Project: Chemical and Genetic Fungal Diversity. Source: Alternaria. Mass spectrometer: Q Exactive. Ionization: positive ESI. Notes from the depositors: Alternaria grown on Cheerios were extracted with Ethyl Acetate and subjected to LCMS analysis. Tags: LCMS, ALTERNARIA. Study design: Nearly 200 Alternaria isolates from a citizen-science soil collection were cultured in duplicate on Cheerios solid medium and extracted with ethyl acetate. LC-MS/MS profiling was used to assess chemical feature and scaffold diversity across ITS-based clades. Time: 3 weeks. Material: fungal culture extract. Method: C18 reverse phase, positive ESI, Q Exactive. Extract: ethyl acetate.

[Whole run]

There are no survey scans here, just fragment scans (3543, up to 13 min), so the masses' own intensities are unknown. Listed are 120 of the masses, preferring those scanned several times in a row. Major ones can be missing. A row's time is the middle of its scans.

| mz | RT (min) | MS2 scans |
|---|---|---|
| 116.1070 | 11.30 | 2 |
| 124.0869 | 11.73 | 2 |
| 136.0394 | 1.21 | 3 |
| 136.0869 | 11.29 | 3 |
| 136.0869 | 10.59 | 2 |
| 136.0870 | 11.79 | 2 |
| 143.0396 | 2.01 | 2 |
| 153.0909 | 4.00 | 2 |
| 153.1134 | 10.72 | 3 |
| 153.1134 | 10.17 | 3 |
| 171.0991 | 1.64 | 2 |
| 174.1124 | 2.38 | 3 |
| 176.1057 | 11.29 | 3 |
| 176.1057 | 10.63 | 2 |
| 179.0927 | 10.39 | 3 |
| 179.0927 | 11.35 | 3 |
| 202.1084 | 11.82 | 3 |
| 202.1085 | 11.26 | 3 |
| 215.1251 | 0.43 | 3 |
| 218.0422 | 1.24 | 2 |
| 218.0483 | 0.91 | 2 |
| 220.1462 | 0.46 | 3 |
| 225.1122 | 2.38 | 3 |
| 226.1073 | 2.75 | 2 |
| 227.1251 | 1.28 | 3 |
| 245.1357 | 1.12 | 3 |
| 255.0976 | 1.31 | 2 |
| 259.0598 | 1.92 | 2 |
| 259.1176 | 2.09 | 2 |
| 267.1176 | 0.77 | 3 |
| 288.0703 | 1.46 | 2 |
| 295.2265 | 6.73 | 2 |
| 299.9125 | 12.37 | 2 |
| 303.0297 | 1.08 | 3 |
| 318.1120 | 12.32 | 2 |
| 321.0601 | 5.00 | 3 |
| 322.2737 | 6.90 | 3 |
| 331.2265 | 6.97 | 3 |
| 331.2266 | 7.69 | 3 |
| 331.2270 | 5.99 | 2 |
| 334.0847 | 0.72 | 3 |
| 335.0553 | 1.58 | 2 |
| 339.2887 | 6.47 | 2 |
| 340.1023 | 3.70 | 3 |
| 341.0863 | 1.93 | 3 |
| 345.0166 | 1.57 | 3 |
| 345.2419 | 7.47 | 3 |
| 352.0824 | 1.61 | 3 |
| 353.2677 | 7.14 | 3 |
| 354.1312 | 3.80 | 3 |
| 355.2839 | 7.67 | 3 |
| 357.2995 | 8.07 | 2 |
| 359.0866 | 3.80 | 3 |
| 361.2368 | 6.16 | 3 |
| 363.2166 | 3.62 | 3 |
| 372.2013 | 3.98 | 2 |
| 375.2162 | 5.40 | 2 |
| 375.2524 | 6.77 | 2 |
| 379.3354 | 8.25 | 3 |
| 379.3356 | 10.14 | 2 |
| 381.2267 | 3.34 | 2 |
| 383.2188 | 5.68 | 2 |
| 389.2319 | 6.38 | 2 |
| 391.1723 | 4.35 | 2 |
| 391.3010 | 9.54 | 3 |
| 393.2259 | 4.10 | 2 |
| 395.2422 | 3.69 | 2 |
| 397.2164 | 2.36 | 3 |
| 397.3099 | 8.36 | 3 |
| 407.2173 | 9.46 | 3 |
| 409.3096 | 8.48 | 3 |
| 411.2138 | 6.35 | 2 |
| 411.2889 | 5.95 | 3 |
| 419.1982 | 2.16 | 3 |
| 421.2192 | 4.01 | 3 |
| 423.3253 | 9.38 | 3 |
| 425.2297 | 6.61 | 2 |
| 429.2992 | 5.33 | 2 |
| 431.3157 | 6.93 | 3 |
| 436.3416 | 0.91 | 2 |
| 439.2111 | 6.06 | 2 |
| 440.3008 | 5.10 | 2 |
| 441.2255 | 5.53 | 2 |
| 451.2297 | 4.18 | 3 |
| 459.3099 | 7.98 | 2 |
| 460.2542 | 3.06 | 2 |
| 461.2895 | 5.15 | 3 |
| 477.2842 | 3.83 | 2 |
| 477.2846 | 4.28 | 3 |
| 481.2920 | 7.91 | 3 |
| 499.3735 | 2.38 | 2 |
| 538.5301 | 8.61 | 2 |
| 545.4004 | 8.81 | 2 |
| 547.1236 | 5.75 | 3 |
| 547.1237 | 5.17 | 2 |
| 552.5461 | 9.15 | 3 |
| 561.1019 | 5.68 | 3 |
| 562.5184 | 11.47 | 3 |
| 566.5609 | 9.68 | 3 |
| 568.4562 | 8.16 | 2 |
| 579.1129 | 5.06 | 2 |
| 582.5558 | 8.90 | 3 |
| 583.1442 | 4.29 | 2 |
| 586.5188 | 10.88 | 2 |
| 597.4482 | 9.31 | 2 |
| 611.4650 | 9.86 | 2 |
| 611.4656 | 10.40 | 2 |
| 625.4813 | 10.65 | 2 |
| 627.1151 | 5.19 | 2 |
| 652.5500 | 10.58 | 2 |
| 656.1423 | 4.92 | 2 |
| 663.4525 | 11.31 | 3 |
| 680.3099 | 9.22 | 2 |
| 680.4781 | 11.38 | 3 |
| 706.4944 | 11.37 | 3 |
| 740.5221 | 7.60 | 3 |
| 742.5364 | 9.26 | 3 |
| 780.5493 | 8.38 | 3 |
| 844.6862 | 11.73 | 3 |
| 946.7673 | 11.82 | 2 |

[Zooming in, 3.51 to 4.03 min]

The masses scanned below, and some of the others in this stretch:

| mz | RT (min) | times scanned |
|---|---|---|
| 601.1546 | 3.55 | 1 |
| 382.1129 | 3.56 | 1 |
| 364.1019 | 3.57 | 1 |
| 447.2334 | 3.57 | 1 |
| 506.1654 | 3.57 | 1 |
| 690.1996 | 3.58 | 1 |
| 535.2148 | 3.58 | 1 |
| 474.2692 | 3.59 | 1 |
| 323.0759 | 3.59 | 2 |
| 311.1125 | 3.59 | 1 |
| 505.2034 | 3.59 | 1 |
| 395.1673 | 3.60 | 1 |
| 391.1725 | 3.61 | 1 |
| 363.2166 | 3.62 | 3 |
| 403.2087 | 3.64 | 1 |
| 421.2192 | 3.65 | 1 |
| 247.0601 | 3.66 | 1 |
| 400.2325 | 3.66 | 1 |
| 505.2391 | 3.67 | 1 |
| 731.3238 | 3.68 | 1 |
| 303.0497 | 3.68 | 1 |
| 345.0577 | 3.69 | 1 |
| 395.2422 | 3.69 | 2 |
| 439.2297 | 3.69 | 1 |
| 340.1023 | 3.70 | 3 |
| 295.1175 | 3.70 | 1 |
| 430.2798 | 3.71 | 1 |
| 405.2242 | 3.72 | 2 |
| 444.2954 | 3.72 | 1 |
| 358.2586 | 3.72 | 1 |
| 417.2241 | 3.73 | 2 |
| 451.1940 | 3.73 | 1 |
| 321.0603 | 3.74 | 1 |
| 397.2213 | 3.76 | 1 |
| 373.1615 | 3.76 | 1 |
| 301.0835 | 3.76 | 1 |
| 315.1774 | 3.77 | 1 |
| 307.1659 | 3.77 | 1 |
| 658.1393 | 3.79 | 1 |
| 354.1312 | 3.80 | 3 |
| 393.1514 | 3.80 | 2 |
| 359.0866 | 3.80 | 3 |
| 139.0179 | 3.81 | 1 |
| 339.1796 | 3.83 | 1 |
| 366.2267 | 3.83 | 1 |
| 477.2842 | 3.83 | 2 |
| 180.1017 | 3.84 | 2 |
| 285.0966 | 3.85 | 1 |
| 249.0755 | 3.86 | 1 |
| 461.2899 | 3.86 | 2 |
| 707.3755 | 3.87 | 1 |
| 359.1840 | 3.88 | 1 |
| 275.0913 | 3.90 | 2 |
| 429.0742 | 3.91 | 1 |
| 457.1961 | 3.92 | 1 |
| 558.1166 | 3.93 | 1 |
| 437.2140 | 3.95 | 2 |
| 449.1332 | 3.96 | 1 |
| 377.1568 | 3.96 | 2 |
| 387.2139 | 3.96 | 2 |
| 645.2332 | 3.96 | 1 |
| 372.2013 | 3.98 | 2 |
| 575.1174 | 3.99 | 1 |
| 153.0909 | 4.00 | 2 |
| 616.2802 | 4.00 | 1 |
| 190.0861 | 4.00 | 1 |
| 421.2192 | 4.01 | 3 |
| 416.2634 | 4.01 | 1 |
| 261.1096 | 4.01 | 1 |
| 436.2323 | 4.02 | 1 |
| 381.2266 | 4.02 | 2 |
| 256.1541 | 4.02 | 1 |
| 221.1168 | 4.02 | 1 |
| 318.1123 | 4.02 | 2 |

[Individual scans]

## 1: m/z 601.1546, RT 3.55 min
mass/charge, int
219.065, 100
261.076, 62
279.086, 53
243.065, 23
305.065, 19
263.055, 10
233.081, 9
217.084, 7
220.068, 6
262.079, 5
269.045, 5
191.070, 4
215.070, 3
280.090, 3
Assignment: Tentative composition C29H29O14+. Confidence 0.80.
Annotated peaks: 219.065: C12H11O4+; 233.081: C13H13O4+; 243.065: C14H11O4+; 261.076: C14H13O5+; 263.055: C13H11O6+; 269.045: C15H9O5+; 279.086: C14H15O6+; 305.065: C15H13O7+

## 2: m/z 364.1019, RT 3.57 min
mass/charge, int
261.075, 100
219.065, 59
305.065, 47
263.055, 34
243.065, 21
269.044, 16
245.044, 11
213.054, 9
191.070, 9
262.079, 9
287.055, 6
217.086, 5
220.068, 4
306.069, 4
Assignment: Tentative composition C17H18NO8+. Confidence 0.77.
Annotated peaks: 191.070: C11H11O3+; 213.054: C13H9O3+; 217.086: C13H13O3+; 219.065: C12H11O4+; 243.065: C14H11O4+; 245.044: C13H9O5+; 261.075: C14H13O5+; 263.055: C13H11O6+; 269.044: C15H9O5+; 287.055: C15H11O6+ (C2H7NO2 lost); 305.065: C15H13O7+ (C2H5NO lost)

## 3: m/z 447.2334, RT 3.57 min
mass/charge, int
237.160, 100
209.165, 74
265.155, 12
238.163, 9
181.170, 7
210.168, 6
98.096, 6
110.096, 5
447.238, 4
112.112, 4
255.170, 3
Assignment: Formula candidates: C20H35N2O9+, score 0.67. Under C20H35N2O9+: fragment formulas: 265.155 C14H21N2O3+, 237.160 C13H21N2O2+, 209.165 C12H21N2O+, 181.170 C11H21N2+, 110.096 C7H12N+, 98.096 C6H12N+.

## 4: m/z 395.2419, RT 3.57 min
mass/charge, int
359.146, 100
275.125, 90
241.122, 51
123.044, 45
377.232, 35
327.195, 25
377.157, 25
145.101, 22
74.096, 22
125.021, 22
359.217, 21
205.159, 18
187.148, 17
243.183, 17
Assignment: Tentative composition C22H35O6+. A better scan would help confirm this. Much of the strong signal is not assigned to this ion.

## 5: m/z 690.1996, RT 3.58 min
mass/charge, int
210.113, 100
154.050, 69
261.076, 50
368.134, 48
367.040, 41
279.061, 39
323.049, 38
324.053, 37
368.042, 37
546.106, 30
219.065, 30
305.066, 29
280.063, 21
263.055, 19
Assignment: Low-mass fragments fit 154.050 C7H8NO3+.

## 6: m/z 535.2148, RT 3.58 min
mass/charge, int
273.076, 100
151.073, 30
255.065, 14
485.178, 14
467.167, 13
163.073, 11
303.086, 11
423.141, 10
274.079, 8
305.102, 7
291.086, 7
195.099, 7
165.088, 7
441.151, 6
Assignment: Formula candidates: C25H36NaO11+, score 0.36.

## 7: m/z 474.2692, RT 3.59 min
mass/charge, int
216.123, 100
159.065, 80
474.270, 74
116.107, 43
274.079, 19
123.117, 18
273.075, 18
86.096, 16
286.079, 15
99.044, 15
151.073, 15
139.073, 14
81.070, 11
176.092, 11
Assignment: Ion C23H40NO9+, likely [M+H]+ of C23H39NO9; structure open. A better scan would help confirm this. Confidence 0.81.
Annotated peaks: 81.070: C6H9+; 86.096: C5H12N+; 99.044: C5H7O2+; 116.107: C6H14NO+; 123.117: C9H15+; 159.065: C7H11O4+; 176.092: C7H14NO4+; 216.123: C10H18NO4+; 474.270: C23H40NO9+ precursor
Candidates for C23H39NO9 [M+H]+, with the chance of each: COC(=O)CCC(=O)OCCOCCN1C(C)(C)CC(OC(=O)CCC(=O)OC)CC1(C)C (in silico) (18%); other (82%)

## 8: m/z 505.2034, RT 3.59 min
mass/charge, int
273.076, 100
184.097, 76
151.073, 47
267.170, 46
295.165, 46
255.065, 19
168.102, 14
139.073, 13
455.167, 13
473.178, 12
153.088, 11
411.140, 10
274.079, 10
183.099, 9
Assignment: Neutral losses: CH4O to 473.178.

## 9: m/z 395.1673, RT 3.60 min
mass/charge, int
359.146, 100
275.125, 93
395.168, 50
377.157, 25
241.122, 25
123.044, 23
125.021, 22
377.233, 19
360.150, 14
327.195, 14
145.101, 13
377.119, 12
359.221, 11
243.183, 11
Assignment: Ion C18H28NaO8+, likely [M+Na]+ of C18H28O8; structure open. Confidence 0.76.
Annotated peaks: 123.044: C7H7O2+; 125.021: C4H6NaO3+; 145.101: C11H13+; 241.122: C16H17O2+; 275.125: C14H20NaO4+; 377.157: C18H26NaO7+ (H2O lost); 395.168: C18H28NaO8+ precursor

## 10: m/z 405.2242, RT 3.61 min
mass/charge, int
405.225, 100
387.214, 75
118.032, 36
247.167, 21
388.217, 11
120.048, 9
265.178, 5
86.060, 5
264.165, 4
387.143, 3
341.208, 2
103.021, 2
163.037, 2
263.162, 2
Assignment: Ion C21H34NaO6+, likely [M+Na]+ of C21H34O6; structure open. Confidence 0.83.
Annotated peaks: 247.167: C14H24NaO2+; 265.178: C14H26NaO3+; 387.214: C21H32NaO5+ (H2O lost); 405.225: C21H34NaO6+ precursor
Candidates for C21H34O6 [M+Na]+, with the chance of each: Bicycloalternarene B, CC(=CCCC(C)(O)C1CC2=C(CCC(O)C2=O)O1)CCC(O)C(C)(C)O (6%); Bicycloalternarene A, CC(C)=CCCC(C)(O)C(O)CCC(C)(O)C1CC2=C(CCC(O)C2=O)O1 (5%); BCA 6, CC(CCC(O)C(C)(C)O)C1=CCC(C)(O)C1CC1=C(O)C(O)CCC1=O (5%); other (84%)

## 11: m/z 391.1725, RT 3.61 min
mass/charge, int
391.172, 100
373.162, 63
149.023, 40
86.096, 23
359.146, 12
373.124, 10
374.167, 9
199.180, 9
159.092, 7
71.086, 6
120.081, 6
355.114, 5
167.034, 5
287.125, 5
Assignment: Neutral losses: H2O to 373.162, CH4O to 359.146. Formula candidates: C17H23N6O5+, score 0.53. The first would be C17H22N6O5 as [M+H]+. Under C17H23N6O5+: assigned ions: 373.162 C17H21N6O4+, 359.146 C16H19N6O4+, 287.125 C13H15N6O2+, 167.034 C8H7O4+, 159.092 C10H11N2+, 149.023 C8H5O3+, 120.081 C8H10N+, 86.096 C5H12N+, 71.086 C5H11+.

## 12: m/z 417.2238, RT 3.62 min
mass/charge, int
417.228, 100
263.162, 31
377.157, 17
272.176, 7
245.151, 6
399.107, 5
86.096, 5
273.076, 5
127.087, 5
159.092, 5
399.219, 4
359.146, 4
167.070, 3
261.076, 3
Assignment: Low-mass fragments fit 167.070 C9H11O3+, 159.092 C10H11N2+, 127.087 C6H11N2O+, 86.096 C5H12N+.

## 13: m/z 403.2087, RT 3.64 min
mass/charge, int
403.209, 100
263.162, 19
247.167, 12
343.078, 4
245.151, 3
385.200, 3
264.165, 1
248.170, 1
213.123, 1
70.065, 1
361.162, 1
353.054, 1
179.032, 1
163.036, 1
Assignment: Ion C21H32NaO6+, likely [M+Na]+ of C21H32O6; structure open. Confidence 0.89.
Annotated peaks: 245.151: C14H22NaO2+; 247.167: C14H24NaO2+; 263.162: C14H24NaO3+; 361.162: C18H26NaO6+ (C3H6 lost); 385.200: C21H30NaO5+ (H2O lost); 403.209: C21H32NaO6+ precursor

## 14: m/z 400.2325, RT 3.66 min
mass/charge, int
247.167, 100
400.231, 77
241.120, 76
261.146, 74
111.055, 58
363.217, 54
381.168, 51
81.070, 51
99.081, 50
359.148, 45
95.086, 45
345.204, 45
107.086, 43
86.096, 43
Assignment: Tentative composition C20H34NO7+. Confidence 0.59.
Annotated peaks: 81.070: C6H9+; 86.096: C5H12N+; 95.086: C7H11+; 99.081: C6H11O+; 107.086: C8H11+; 400.231: C20H34NO7+ precursor

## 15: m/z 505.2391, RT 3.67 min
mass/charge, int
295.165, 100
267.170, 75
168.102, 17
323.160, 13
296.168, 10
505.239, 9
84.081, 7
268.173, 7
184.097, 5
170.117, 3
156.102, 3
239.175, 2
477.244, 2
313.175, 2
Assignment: Low-mass fragments fit 84.081 C5H10N+. Formula candidates: C23H41N2O6S2+, score 0.30.

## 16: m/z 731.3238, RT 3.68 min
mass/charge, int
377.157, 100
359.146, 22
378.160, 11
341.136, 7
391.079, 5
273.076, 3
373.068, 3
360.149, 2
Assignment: Tentative composition C36H52NaO14+. Confidence 0.67.
Annotated peaks: 341.136: C18H22NaO5+; 359.146: C18H24NaO6+; 377.157: C18H26NaO7+

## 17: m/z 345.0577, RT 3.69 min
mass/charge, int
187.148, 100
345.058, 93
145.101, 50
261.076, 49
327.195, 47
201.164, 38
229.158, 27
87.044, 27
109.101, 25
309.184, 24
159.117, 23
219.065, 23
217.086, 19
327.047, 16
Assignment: Tentative composition C15H14NaO8+. A better scan would help confirm this.

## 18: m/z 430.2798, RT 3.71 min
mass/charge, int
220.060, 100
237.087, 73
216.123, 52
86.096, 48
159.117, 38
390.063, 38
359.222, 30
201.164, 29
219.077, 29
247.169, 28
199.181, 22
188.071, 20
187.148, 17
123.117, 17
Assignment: Tentative composition C22H40NO7+. A better scan would help confirm this. Confidence 0.75.
Annotated peaks: 123.117: C9H15+; 159.117: C12H15+; 187.148: C14H19+; 188.071: C11H10NO2+; 201.164: C15H21+; 216.123: C10H18NO4+; 220.060: C11H10NO4+; 359.222: C22H31O4+

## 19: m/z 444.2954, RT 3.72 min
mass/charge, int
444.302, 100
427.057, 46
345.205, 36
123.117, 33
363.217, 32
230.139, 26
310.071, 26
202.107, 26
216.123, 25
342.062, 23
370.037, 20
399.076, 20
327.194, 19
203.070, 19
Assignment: Low-mass fragments fit 123.117 C9H15+.

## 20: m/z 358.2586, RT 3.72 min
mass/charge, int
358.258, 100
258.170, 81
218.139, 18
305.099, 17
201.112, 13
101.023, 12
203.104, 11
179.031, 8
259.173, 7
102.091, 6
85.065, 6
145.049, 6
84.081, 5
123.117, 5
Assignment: Tentative composition C19H36NO5+. Confidence 0.59.
Annotated peaks: 84.081: C5H10N+; 85.065: C5H9O+; 101.023: C4H5O3+; 102.091: C5H12NO+; 123.117: C9H15+; 145.049: C6H9O4+; 201.112: C10H17O4+; 218.139: C10H20NO4+; 258.170: C13H24NO4+; 358.258: C19H36NO5+ precursor
Candidates for C19H35NO5 [M+H]+, with the chance of each: CCC(CC)(C(=O)OC)C(=O)OCCN1C(C)(C)CC(O)CC1(C)C (11%); CCCCOC(=O)CCC(=O)OCCN1C(C)(C)CC(O)CC1(C)C (in silico) (8%); other (81%)

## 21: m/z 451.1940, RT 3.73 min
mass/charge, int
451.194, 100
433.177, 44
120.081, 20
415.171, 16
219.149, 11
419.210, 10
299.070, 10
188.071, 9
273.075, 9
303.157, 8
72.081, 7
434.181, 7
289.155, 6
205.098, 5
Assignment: Low-mass fragments fit 120.081 C8H10N+, 72.081 C4H10N+.

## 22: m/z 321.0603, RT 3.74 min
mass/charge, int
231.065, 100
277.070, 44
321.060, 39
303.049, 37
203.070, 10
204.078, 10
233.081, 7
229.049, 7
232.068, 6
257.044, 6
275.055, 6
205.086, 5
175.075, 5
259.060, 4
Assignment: Level 3: C15H12O8 | [M+H]+ | alternarian acid or isomer | COc1cc(O)c(C(=O)O)c(-c2c(C)cc(C(=O)O)oc2=O)c1.
Annotated peaks: 231.065: C13H11O4+ (C2H2O4 lost); 257.044: C14H9O5+ (CH2O2 + H2O lost); 259.060: C14H11O5+ (CH2O3 lost); 275.055: C14H11O6+ (CH2O2 lost); 277.070: C14H13O6+ (CO2 lost); 303.049: C15H11O7+ (H2O lost); 321.060: C15H13O8+ precursor

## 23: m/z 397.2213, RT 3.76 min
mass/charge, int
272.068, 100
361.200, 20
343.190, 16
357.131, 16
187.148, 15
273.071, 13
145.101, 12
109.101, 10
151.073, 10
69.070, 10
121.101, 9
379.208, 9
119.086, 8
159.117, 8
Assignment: Tentative composition C21H33O7+. Much of the strong signal is not assigned to this ion.

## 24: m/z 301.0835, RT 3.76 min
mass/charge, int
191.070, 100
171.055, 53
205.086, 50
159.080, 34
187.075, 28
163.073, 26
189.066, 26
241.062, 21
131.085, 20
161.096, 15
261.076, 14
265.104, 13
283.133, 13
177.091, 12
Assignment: Neutral losses: C2H4O2 to 241.062. Low-mass fragments fit 131.085 C10H11+.

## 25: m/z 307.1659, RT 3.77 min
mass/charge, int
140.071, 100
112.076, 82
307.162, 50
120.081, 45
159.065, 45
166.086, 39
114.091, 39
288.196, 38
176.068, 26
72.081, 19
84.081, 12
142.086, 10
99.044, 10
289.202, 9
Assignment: Low-mass fragments fit 159.065 C7H11O4+, 142.086 C7H12NO2+, 140.071 C7H10NO2+, 120.081 C8H10N+, 114.091 C6H12NO+, 112.076 C6H10NO+, 99.044 C5H7O2+, 84.081 C5H10N+, 72.081 C4H10N+.

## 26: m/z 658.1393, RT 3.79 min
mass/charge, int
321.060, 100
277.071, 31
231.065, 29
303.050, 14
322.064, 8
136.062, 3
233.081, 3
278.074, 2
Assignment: Elutes with scan 22, and together they fit one molecule, C15H12O8, as [M+H]+ there and [2M+NH4]+ here. So this ion is probably C30H28NO16+.
Annotated peaks: 231.065: C13H11O4+; 277.071: C14H13O6+; 303.050: C15H11O7+; 321.060: C15H13O8+

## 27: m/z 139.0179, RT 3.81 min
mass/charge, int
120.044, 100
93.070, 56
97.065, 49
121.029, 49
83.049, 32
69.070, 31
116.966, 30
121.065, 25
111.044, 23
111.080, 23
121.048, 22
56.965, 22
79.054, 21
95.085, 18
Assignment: Reads as calcium adduct ion (CaC4H7N2O+). A better scan would help confirm this. Confidence 0.77.

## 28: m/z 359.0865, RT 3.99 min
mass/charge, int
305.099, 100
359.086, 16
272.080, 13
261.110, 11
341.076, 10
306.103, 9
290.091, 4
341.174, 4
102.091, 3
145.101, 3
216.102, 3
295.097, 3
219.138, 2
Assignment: Tentative composition C14H21ClNaO7+. This ion alone may not settle the call. Confidence 0.77.
Annotated peaks: 261.110: C13H18NaO4+ (CH3ClO3 lost); 272.080: C13H17ClO4+•; 341.076: C14H19ClNaO6+ (H2O lost); 359.086: C14H21ClNaO7+ precursor

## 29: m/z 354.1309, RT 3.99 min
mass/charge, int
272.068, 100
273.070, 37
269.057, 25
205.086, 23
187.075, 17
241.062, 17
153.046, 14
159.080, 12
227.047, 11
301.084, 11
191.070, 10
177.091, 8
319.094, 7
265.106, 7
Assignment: Tentative composition C14H25ClNO7+. Confidence 0.79.
Annotated peaks: 153.046: C9H10Cl+; 159.080: C11H11O+; 177.091: C11H13O2+; 187.075: C12H11O2+; 191.070: C11H11O3+; 205.086: C12H13O3+; 227.047: C11H12ClO3+; 241.062: C12H14ClO3+; 269.057: C13H14ClO4+; 272.068: C12H15ClNO4+; 301.084: C14H18ClO5+ (2 H2O + NH3 lost); 319.094: C14H20ClO6+ (H2O + NH3 lost)

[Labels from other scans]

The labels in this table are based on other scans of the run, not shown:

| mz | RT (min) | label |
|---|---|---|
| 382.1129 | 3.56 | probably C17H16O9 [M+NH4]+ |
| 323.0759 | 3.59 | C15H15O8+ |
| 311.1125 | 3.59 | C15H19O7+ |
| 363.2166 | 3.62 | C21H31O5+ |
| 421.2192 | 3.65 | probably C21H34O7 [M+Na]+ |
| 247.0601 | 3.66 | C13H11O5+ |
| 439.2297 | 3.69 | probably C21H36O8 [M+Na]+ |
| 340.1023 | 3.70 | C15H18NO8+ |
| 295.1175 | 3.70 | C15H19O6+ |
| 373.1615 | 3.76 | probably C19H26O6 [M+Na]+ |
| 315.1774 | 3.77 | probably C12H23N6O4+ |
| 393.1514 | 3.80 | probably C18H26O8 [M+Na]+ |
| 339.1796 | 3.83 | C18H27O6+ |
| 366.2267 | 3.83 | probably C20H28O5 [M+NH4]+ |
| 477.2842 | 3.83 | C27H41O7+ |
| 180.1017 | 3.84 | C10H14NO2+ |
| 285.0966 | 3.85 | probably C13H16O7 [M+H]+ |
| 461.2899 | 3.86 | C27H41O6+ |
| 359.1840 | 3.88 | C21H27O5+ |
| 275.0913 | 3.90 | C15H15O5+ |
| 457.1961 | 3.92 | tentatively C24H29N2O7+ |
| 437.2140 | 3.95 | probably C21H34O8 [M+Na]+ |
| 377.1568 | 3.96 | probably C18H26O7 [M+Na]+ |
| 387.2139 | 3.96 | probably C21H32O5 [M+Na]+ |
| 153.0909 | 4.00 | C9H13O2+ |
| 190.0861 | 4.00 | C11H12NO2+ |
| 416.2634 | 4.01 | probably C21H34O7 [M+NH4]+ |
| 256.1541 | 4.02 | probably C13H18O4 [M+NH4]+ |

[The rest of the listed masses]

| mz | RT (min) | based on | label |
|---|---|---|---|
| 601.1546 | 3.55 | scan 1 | tentatively C29H29O14+ |
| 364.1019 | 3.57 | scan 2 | tentatively C17H18NO8+ |
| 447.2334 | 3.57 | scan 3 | unknown |
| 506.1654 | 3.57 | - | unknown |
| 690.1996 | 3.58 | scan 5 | unknown |
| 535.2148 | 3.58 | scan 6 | unknown |
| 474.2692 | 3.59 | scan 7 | probably C23H39NO9 [M+H]+ |
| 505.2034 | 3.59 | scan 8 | unknown |
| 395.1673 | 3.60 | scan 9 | probably C18H28O8 [M+Na]+ |
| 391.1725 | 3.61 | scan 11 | unknown |
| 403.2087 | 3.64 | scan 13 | probably C21H32O6 [M+Na]+ |
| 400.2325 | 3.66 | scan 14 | tentatively C20H34NO7+ |
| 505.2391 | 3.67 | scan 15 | unknown |
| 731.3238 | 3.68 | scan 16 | tentatively C36H52NaO14+ |
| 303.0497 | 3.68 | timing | probably [M+H-H2O]+ of the molecule that gives 321.0603 (tentatively alternarian acid or an isomer) |
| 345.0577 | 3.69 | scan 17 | tentatively C15H14NaO8+ |
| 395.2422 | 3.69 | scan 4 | tentatively C22H35O6+ (the spectrum may be mixed) |
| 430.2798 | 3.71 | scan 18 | tentatively C22H40NO7+ |
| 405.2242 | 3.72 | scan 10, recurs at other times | probably C21H34O6 [M+Na]+ (perhaps background, or a peak's tail) |
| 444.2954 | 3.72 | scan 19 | unknown |
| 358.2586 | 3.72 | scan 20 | tentatively C19H36NO5+ |
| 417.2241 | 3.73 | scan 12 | unknown |
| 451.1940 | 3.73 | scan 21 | unknown |
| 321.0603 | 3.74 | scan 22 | tentatively alternarian acid or an isomer, C15H12O8 [M+H]+ |
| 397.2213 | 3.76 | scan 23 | tentatively C21H33O7+ (the spectrum may be mixed) |
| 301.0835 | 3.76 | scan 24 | unknown |
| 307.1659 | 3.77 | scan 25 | unknown |
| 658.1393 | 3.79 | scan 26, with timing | probably [2M+NH4]+ of the molecule that gives 321.0603 (tentatively alternarian acid or an isomer) |
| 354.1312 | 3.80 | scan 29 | tentatively C14H25ClNO7+ |
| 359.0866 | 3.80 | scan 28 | tentatively C14H21ClNaO7+ |
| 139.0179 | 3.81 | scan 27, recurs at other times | probably a calcium adduct ion (perhaps background, or a peak's tail) |
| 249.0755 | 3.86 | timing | probably [M+H-2H2O]+ of the molecule that gives 285.0966 (C13H16O7) |
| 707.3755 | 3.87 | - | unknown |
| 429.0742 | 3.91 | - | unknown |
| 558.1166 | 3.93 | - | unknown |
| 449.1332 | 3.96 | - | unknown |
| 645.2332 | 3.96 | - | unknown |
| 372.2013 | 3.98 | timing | probably [M+NH4]+ of the molecule that gives 377.1568 (C18H26O7) |
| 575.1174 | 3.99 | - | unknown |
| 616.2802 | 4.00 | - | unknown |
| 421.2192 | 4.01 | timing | probably [M+Na]+ of the molecule that gives 416.2634 (C21H34O7) |
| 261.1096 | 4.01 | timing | probably [M+Na]+ of the molecule that gives 256.1541 (C13H18O4) |
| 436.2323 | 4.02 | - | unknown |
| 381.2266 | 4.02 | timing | probably [M+H-H2O]+ of the molecule that gives 416.2634 (C21H34O7) |
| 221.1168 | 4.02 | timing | probably [M+H-H2O]+ of the molecule that gives 256.1541 (C13H18O4) |
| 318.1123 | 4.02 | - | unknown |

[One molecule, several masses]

- At 3.74 min, 3 masses probably come from one molecule, tentatively alternarian acid or an isomer (C15H12O8): 321.0603 [M+H]+, 303.0497 [M+H-H2O]+ and 658.1393 [2M+NH4]+.
- At 3.85 min, 2 masses probably come from one molecule, C13H16O7: 285.0966 [M+H]+ and 249.0755 [M+H-2H2O]+.
- At 3.96 min, 2 masses probably come from one molecule, C18H26O7: 377.1568 [M+Na]+ and 372.2013 [M+NH4]+.
- At 4.01 min, 3 masses probably come from one molecule, C21H34O7: 416.2634 [M+NH4]+, 421.2192 [M+Na]+ and 381.2266 [M+H-H2O]+.
- At 4.02 min, 3 masses probably come from one molecule, C13H18O4: 256.1541 [M+NH4]+, 261.1096 [M+Na]+ and 221.1168 [M+H-H2O]+.